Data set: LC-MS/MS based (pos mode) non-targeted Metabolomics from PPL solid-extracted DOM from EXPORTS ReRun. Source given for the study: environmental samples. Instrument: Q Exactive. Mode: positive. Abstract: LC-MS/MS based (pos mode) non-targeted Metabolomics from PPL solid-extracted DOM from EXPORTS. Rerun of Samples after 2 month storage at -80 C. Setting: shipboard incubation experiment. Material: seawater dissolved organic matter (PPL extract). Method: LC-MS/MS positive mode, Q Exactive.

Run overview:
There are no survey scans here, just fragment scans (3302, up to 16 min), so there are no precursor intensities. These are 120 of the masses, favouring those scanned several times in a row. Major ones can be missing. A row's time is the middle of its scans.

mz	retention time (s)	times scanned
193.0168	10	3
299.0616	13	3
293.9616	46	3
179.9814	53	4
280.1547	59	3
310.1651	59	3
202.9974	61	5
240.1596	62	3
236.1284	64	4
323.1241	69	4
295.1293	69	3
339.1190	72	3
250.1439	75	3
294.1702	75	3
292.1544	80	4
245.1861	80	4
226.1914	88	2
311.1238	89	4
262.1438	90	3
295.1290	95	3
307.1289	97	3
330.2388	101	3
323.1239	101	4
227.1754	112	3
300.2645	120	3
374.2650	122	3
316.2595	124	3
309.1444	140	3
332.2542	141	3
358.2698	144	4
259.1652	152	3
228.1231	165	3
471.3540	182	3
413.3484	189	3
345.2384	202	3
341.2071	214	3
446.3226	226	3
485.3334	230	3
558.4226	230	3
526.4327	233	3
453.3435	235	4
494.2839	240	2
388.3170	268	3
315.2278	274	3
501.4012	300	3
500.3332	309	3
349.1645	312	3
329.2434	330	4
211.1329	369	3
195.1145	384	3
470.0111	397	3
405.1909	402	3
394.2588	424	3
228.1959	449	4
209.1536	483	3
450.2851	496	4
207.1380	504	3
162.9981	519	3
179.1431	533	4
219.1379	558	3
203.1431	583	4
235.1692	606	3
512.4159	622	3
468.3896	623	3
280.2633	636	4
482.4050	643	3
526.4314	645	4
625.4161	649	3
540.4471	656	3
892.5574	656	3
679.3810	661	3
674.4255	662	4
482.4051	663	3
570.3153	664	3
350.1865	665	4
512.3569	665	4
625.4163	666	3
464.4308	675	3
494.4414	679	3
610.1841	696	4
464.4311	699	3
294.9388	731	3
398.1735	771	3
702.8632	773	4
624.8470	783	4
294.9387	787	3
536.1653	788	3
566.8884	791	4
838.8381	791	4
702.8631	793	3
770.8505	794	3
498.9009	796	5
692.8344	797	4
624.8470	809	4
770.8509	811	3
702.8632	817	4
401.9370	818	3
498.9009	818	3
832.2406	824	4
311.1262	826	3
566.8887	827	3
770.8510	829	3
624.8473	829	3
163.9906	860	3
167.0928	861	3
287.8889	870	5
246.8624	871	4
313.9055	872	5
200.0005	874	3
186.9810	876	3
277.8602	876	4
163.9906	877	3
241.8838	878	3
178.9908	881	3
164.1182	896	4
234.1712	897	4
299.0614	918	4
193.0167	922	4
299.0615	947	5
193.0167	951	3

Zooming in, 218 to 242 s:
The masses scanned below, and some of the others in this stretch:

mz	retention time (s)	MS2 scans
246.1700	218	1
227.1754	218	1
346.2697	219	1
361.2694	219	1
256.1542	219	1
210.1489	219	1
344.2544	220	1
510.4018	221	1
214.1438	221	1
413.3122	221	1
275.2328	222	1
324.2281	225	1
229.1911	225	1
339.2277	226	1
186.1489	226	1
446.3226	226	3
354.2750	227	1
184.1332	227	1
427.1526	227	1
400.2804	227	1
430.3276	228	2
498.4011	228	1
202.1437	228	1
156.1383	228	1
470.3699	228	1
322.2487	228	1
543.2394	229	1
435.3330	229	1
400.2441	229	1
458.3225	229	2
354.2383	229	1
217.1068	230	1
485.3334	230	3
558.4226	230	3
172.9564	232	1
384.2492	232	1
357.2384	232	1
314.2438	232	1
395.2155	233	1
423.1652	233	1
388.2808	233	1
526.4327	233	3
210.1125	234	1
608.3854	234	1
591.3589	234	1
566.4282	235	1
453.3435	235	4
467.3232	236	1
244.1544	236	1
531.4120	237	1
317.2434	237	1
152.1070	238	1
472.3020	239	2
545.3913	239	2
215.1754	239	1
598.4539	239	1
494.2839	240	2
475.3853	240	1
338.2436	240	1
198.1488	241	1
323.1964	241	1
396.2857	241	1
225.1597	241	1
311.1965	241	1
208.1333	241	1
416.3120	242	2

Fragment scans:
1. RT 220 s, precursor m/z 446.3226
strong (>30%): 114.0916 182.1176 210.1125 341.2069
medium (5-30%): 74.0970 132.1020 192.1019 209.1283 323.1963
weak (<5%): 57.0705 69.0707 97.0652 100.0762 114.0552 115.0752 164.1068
Ion C22H44N3O6+, likely [M+NH4]+ of C22H40N2O6; structure open. This scan alone may not settle the call. Estimated probability 0.87.
Peak assignments:
74.0970 = C4H12N+
114.0916 = C6H12NO+
132.1020 = C6H14NO2+
182.1176 = C10H16NO2+
192.1019 = C11H14NO2+
209.1283 = C11H17N2O2+
210.1125 = C11H16NO3+
Ranked candidates for C22H40N2O6 [M+NH4]+:
CC(C)(C)OC(=O)CCCCC(=O)NCCCCCC(=O)NCCCCCC(=O)O (in silico), p=0.12
not listed, p=0.88

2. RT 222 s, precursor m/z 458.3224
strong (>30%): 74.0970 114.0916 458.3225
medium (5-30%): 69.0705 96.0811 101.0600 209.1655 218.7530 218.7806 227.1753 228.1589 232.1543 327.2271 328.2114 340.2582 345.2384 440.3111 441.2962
Ion C23H44N3O6+, likely [M+H]+ of C23H43N3O6; structure open. Estimated probability 0.95.
Peak assignments:
69.0705 = C5H9+
74.0970 = C4H12N+
96.0811 = C6H10N+
101.0600 = C5H9O2+
114.0916 = C6H12NO+
209.1655 = C12H21N2O+
227.1753 = C12H23N2O2+
232.1543 = C11H22NO4+
345.2384 = C17H33N2O5+
441.2962 = C23H41N2O6+ loss of NH3
458.3225 = C23H44N3O6+ (precursor)

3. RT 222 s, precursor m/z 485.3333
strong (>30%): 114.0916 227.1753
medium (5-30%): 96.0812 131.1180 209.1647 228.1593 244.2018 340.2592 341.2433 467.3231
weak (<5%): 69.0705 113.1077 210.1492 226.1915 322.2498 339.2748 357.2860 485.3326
Ion C24H45N4O6+, likely [M+H]+ of C24H44N4O6; structure open. Estimated probability 0.92. Class: Carboxylic acids and derivatives.
Peak assignments:
96.0812 = C6H10N+
114.0916 = C6H12NO+
131.1180 = C6H15N2O+
209.1647 = C12H21N2O+
226.1915 = C12H24N3O+
227.1753 = C12H23N2O2+
228.1593 = C12H22NO3+
244.2018 = C12H26N3O2+
467.3231 = C24H43N4O5+ loss of H2O
485.3326 = C24H45N4O6+ (precursor)

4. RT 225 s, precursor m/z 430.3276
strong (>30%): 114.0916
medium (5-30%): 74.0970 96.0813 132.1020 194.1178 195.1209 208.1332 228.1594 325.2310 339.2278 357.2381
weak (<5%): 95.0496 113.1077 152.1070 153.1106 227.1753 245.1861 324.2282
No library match. Candidate ion formulas, none certain: C22H44N3O5+, score 0.35. By mass alone: 132.1020 C6H14NO2+, 114.0916 C6H12NO+, 96.0813 C6H10N+, 74.0970 C4H12N+.

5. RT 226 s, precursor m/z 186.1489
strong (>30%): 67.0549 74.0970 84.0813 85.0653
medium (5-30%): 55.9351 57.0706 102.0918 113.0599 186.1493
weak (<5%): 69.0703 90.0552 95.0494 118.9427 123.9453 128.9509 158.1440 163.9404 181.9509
The ion is C10H20NO2+. Estimated probability 1.00.
Peak assignments:
57.0706 = C4H9+
67.0549 = C5H7+
74.0970 = C4H12N+
84.0813 = C5H10N+
85.0653 = C5H9O+
102.0918 = C5H12NO+ loss of C5H8O
113.0599 = C6H9O2+ loss of C4H11N
186.1493 = C10H20NO2+ (precursor)

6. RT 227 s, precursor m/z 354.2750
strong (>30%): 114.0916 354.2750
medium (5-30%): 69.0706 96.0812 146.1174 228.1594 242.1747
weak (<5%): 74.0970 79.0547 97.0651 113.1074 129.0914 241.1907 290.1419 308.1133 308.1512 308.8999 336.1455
Tentative composition C19H36N3O3+. Estimated probability 0.62.
Peak assignments:
69.0706 = C5H9+
74.0970 = C4H12N+
96.0812 = C6H10N+
97.0651 = C6H9O+
113.1074 = C6H13N2+
114.0916 = C6H12NO+
129.0914 = C7H13O2+
146.1174 = C7H16NO2+
228.1594 = C12H22NO3+
354.2750 = C19H36N3O3+ (precursor)

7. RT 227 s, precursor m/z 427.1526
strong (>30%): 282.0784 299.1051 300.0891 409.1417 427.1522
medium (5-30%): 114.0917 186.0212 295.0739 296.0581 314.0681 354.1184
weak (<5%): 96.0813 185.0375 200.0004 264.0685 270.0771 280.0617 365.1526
Probably not a sample metabolite as such: iron adduct ion, FeC18H31N2O6+. Estimated probability 0.75.

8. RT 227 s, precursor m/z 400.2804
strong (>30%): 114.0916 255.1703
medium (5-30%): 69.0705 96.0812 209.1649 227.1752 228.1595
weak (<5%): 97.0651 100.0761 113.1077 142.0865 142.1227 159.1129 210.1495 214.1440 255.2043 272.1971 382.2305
Tentative composition C20H38N3O5+. Estimated probability 0.61.
Peak assignments:
69.0705 = C5H9+
96.0812 = C6H10N+
114.0916 = C6H12NO+
159.1129 = C7H15N2O2+
209.1649 = C12H21N2O+
227.1752 = C12H23N2O2+
228.1595 = C12H22NO3+
255.1703 = C13H23N2O3+

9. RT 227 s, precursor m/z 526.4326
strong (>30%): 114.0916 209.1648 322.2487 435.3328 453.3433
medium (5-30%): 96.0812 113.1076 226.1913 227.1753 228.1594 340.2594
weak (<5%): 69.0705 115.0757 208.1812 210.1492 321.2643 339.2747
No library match. No formula scored well. By mass alone: 114.0916 C6H12NO+, 113.1076 C6H13N2+, 96.0812 C6H10N+.

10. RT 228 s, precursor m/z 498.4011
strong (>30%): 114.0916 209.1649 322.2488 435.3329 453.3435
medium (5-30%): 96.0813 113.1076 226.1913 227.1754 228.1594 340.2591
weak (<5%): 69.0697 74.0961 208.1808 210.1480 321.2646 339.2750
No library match. Candidate ion formulas, none certain: C26H52N5O4+, score 0.12. Neutral losses: C2H7N to 453.3435. By mass alone: 114.0916 C6H12NO+, 113.1076 C6H13N2+, 96.0813 C6H10N+.

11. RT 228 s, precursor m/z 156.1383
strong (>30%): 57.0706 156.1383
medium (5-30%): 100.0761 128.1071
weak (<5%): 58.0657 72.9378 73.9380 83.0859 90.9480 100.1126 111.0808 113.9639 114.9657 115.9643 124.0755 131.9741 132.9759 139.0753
Ion C9H18NO+, likely [M+H]+ of C9H17NO; structure open. Estimated probability 0.83.
Peak assignments:
57.0706 = C4H9+ loss of C5H9NO
58.0657 = C3H8N+ loss of C6H10O
100.0761 = C5H10NO+ loss of C4H8
128.1071 = C7H14NO+ loss of C2H4
156.1383 = C9H18NO+ (precursor)

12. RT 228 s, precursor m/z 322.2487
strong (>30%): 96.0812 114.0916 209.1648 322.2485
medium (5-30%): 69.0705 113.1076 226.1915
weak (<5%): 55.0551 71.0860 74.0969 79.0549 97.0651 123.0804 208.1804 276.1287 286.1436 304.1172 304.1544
Tentative composition C18H32N3O2+. Estimated probability 0.83.
Peak assignments:
69.0705 = C5H9+
96.0812 = C6H10N+
113.1076 = C6H13N2+
114.0916 = C6H12NO+
209.1648 = C12H21N2O+
226.1915 = C12H24N3O+ loss of C6H8O
322.2485 = C18H32N3O2+ (precursor)

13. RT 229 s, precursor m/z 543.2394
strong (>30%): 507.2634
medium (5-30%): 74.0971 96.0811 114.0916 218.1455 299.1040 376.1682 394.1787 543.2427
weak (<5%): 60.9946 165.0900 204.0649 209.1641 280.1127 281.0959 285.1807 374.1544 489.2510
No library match. No formula scored well. Neutral losses: HCl to 507.2634. By mass alone: 114.0916 C6H12NO+, 96.0811 C6H10N+, 74.0971 C4H12N+.

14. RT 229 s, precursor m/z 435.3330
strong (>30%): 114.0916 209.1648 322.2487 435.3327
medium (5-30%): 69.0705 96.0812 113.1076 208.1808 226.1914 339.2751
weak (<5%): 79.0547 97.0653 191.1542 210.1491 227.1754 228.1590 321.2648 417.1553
Tentative composition C24H43N4O3+. This ion alone may not settle the call. Estimated probability 0.76.
Peak assignments:
69.0705 = C5H9+
96.0812 = C6H10N+
113.1076 = C6H13N2+
114.0916 = C6H12NO+
208.1808 = C12H22N3+
209.1648 = C12H21N2O+
226.1914 = C12H24N3O+
321.2648 = C18H33N4O+
435.3327 = C24H43N4O3+ (precursor)

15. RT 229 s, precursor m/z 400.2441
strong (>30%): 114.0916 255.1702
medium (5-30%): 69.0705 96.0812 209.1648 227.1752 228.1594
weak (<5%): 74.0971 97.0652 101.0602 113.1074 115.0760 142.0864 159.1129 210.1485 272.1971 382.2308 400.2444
The ion is C19H34N3O6+. This ion alone may not settle the call. Estimated probability 0.93.
Peak assignments:
69.0705 = C5H9+
96.0812 = C6H10N+
114.0916 = C6H12NO+
159.1129 = C7H15N2O2+
209.1648 = C12H21N2O+
227.1752 = C12H23N2O2+
228.1594 = C12H22NO3+
255.1702 = C13H23N2O3+
400.2444 = C19H34N3O6+ (precursor)

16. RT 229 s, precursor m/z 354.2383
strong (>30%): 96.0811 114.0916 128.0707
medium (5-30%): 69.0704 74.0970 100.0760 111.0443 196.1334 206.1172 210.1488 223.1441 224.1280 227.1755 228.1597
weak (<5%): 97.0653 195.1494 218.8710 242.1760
Ion C18H32N3O4+, likely [M+H]+ of C18H31N3O4; structure open. Estimated probability 0.72.
Peak assignments:
69.0704 = C5H9+
74.0970 = C4H12N+
96.0811 = C6H10N+
100.0760 = C5H10NO+
111.0443 = C6H7O2+
114.0916 = C6H12NO+
128.0707 = C6H10NO2+
196.1334 = C11H18NO2+
206.1172 = C12H16NO2+
210.1488 = C12H20NO2+
223.1441 = C12H19N2O2+
224.1280 = C12H18NO3+
227.1755 = C12H23N2O2+
228.1597 = C12H22NO3+
Ranked candidates for C18H31N3O4 [M+H]+:
O=C1CCCCCNC(=O)CCCCC(=O)NC(=O)CCCCCN1 (in silico), p=0.17
not listed, p=0.83

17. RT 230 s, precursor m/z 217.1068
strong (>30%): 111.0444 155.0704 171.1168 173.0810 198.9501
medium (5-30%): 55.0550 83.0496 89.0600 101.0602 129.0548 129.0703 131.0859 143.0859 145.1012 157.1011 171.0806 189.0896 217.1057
Tentative composition C10H17O5+. Estimated probability 0.59.
Peak assignments:
55.0550 = C4H7+
83.0496 = C5H7O+
89.0600 = C4H9O2+
101.0602 = C5H9O2+
111.0444 = C6H7O2+
129.0548 = C6H9O3+ loss of C4H8O2
155.0704 = C8H11O3+ loss of C2H6O2
173.0810 = C8H13O4+ loss of C2H4O
217.1057 = C10H17O5+ (precursor)
Ranked candidates for C10H16O5 [M+H]+:
Lactone G (AA-DEG), O=C1CCCCC(=O)OCCOCCO1, p=0.10
not listed, p=0.90

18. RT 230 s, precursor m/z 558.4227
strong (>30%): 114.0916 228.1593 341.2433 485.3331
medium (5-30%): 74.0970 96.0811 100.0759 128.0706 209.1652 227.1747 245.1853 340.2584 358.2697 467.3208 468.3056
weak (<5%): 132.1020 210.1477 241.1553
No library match. No formula scored well. By mass alone: 128.0706 C6H10NO2+, 114.0916 C6H12NO+, 100.0759 C5H10NO+, 96.0811 C6H10N+, 74.0970 C4H12N+.

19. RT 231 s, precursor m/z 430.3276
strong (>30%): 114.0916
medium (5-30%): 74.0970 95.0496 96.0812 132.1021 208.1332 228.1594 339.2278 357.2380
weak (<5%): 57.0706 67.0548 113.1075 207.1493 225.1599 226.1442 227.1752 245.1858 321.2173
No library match. Candidate ion formulas, none certain: C22H44N3O5+, score 0.47. By mass alone: 132.1021 C6H14NO2+, 114.0916 C6H12NO+, 96.0812 C6H10N+, 95.0496 C6H7O+, 74.0970 C4H12N+.

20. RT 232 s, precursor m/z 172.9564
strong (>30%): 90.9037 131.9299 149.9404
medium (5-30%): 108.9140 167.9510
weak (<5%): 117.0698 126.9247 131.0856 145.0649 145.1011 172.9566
Likely inorganic or metal-containing ion. Estimated probability 0.80.

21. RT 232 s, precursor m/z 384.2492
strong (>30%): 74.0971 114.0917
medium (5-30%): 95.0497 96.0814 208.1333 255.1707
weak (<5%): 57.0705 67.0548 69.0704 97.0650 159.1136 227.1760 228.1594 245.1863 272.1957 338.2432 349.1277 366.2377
The ion is C19H34N3O5+. Estimated probability 1.00.
Peak assignments:
74.0971 = C4H12N+
95.0497 = C6H7O+
96.0814 = C6H10N+
114.0917 = C6H12NO+
208.1333 = C12H18NO2+
255.1707 = C13H23N2O3+

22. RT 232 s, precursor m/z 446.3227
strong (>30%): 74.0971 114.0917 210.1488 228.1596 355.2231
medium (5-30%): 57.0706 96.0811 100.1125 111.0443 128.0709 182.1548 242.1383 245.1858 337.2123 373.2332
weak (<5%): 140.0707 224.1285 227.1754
Tentatively O=C(O)CCCCCC(=O)NCCCCCCCCNC(=O)CCCCCC(=O)O or a related isomer (C22H40N2O6, [M+NH4]+). Estimated probability 0.51. Class: Fatty Acyls.
Peak assignments:
57.0706 = C4H9+
74.0971 = C4H12N+
96.0811 = C6H10N+
100.1125 = C6H14N+
111.0443 = C6H7O2+
114.0917 = C6H12NO+
128.0709 = C6H10NO2+
140.0707 = C7H10NO2+
182.1548 = C11H20NO+
210.1488 = C12H20NO2+
224.1285 = C12H18NO3+
227.1754 = C12H23N2O2+
228.1596 = C12H22NO3+
245.1858 = C12H25N2O3+
373.2332 = C18H33N2O6+ loss of C4H11N

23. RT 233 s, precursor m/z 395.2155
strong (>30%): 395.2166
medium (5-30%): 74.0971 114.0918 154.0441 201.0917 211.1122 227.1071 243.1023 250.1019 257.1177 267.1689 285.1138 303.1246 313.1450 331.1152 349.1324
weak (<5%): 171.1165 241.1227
The ion is C18H32N2NaO6+. Estimated probability 0.96. Class: Carboxylic acids and derivatives. This ion alone may not settle the call.
Peak assignments:
74.0971 = C4H12N+
114.0918 = C6H12NO+
171.1165 = C13H15+
201.0917 = C13H13O2+
211.1122 = C15H15O+
227.1071 = C15H15O2+
241.1227 = C16H17O2+
243.1023 = C15H15O3+
257.1177 = C16H17O3+
267.1689 = C12H24N2NaO3+
395.2166 = C18H32N2NaO6+ (precursor)

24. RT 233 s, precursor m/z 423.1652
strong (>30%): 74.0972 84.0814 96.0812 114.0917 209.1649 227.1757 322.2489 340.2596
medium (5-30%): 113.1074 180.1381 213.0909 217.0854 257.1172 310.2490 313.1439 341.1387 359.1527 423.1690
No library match. No formula scored well. By mass alone: 114.0917 C6H12NO+, 113.1074 C6H13N2+, 96.0812 C6H10N+, 84.0814 C5H10N+.

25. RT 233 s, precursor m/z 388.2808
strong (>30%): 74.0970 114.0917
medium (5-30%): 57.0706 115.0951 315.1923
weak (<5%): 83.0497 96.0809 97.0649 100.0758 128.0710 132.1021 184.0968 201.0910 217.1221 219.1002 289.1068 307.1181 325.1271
Tentative composition C19H38N3O5+. This ion alone may not settle the call. Estimated probability 0.78.
Peak assignments:
57.0706 = C4H9+
74.0970 = C4H12N+
114.0917 = C6H12NO+
184.0968 = C9H14NO3+
315.1923 = C15H27N2O5+ loss of C4H11N

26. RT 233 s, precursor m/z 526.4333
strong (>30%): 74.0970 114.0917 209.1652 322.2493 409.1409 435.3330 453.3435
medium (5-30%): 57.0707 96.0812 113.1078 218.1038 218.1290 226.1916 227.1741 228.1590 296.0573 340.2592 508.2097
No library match. No formula scored well. By mass alone: 114.0917 C6H12NO+, 113.1078 C6H13N2+, 96.0812 C6H10N+, 74.0970 C4H12N+.

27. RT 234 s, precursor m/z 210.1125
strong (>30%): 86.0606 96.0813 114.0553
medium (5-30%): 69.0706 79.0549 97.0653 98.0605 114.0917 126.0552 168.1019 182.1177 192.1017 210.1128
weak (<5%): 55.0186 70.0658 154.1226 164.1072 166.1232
The ion is C11H16NO3+. Estimated probability 1.00.
Peak assignments:
55.0186 = C3H3O+
69.0706 = C5H9+
70.0658 = C4H8N+
79.0549 = C6H7+
86.0606 = C4H8NO+
96.0813 = C6H10N+
97.0653 = C6H9O+
98.0605 = C5H8NO+
114.0553 = C5H8NO2+ loss of C6H8O
114.0917 = C6H12NO+ loss of C5H4O2
126.0552 = C6H8NO2+ loss of C5H8O
168.1019 = C9H14NO2+ loss of C2H2O
182.1177 = C10H16NO2+ loss of CO
192.1017 = C11H14NO2+ loss of H2O
210.1128 = C11H16NO3+ (precursor)

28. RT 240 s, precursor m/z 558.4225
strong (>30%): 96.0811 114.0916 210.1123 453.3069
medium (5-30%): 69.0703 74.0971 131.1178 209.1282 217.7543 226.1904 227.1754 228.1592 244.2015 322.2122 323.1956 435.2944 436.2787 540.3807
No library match. No formula scored well. By mass alone: 131.1178 C6H15N2O+, 114.0916 C6H12NO+, 96.0811 C6H10N+, 74.0971 C4H12N+, 69.0703 C5H9+.

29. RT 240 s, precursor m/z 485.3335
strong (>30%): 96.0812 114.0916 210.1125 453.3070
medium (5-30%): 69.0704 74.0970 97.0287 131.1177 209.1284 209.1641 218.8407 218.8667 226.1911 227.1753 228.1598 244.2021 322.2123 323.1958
Ion C24H45N4O6+, likely [M+H]+ of C24H44N4O6; structure open. This scan alone may not settle the call. Estimated probability 0.91.
Peak assignments:
69.0704 = C5H9+
74.0970 = C4H12N+
96.0812 = C6H10N+
97.0287 = C5H5O2+
114.0916 = C6H12NO+
131.1177 = C6H15N2O+
209.1284 = C11H17N2O2+
210.1125 = C11H16NO3+
226.1911 = C12H24N3O+
227.1753 = C12H23N2O2+
228.1598 = C12H22NO3+
244.2021 = C12H26N3O2+

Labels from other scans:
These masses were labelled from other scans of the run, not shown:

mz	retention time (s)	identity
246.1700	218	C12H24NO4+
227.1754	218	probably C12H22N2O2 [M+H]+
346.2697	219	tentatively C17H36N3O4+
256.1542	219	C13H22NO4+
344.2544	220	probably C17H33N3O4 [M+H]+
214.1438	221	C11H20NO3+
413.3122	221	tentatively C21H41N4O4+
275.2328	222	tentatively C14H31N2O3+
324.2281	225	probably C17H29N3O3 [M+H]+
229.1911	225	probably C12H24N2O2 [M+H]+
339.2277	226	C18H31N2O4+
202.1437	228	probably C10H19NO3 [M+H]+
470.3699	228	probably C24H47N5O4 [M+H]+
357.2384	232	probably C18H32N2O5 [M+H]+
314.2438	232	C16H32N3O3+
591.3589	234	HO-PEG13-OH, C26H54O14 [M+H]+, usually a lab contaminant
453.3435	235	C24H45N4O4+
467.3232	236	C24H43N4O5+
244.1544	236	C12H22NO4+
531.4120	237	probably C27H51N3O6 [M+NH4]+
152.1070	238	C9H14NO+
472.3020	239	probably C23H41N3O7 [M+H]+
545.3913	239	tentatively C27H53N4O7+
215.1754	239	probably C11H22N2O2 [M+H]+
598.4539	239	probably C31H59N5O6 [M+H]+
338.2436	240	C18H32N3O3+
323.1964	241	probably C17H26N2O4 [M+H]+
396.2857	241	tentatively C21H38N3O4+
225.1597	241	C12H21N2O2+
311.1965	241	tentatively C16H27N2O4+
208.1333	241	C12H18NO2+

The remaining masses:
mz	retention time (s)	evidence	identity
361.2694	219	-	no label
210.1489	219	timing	probably [M+H-NH3]+ of the molecule that gives 227.1754 (C12H22N2O2)
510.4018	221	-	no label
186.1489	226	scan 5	C10H20NO2+
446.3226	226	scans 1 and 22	tentatively O=C(O)CCCCCC(=O)NCCCCCCCCNC(=O)CCCCCC(=O)O or an isomer, C22H40N2O6 [M+NH4]+
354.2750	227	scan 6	tentatively C19H36N3O3+
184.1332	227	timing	probably [M+H-H2O]+ of the molecule that gives 202.1437 (C10H19NO3)
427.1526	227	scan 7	probably an iron adduct ion
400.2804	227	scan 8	tentatively C20H38N3O5+
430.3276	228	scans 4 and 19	no label
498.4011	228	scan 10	no label
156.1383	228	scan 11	probably C9H17NO [M+H]+
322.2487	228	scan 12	tentatively C18H32N3O2+
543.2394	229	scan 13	no label
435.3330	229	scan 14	tentatively C24H43N4O3+
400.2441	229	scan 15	probably C19H34N3O6+
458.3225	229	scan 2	probably C23H43N3O6 [M+H]+
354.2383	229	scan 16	probably C18H31N3O4 [M+H]+
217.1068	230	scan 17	tentatively C10H17O5+
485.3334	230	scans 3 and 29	probably C24H44N4O6 [M+H]+
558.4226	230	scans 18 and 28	no label
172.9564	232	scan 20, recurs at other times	probably an inorganic or metal-containing ion (perhaps background, or a peak's tail)
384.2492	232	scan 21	C19H34N3O5+
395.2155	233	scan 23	probably C18H32N2NaO6+
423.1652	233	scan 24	no label
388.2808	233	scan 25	tentatively C19H38N3O5+
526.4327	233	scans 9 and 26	no label
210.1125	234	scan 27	C11H16NO3+
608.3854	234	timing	probably [M+NH4]+ of the molecule that gives 591.3589 (HO-PEG13-OH), usually a lab contaminant
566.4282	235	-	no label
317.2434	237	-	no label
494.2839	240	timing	probably [M+Na]+ of the molecule that gives 472.3020 (C23H41N3O7)
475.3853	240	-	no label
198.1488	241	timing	probably [M+H-NH3]+ of the molecule that gives 215.1754 (C11H22N2O2)
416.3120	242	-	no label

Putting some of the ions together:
- At 218 s, 2 masses probably come from one molecule, C12H22N2O2: 227.1754 [M+H]+ and 210.1489 [M+H-NH3]+.
- At 228 s, 2 masses probably come from one molecule, C10H19NO3: 202.1437 [M+H]+ and 184.1332 [M+H-H2O]+.
- At 234 s, 2 masses probably come from one molecule, HO-PEG13-OH (C26H54O14), usually a lab contaminant: 591.3589 [M+H]+ and 608.3854 [M+NH4]+.
- At 239 s, 2 masses probably come from one molecule, C23H41N3O7: 472.3020 [M+H]+ and 494.2839 [M+Na]+.
- At 239 s, 2 masses probably come from one molecule, C11H22N2O2: 215.1754 [M+H]+ and 198.1488 [M+H-NH3]+.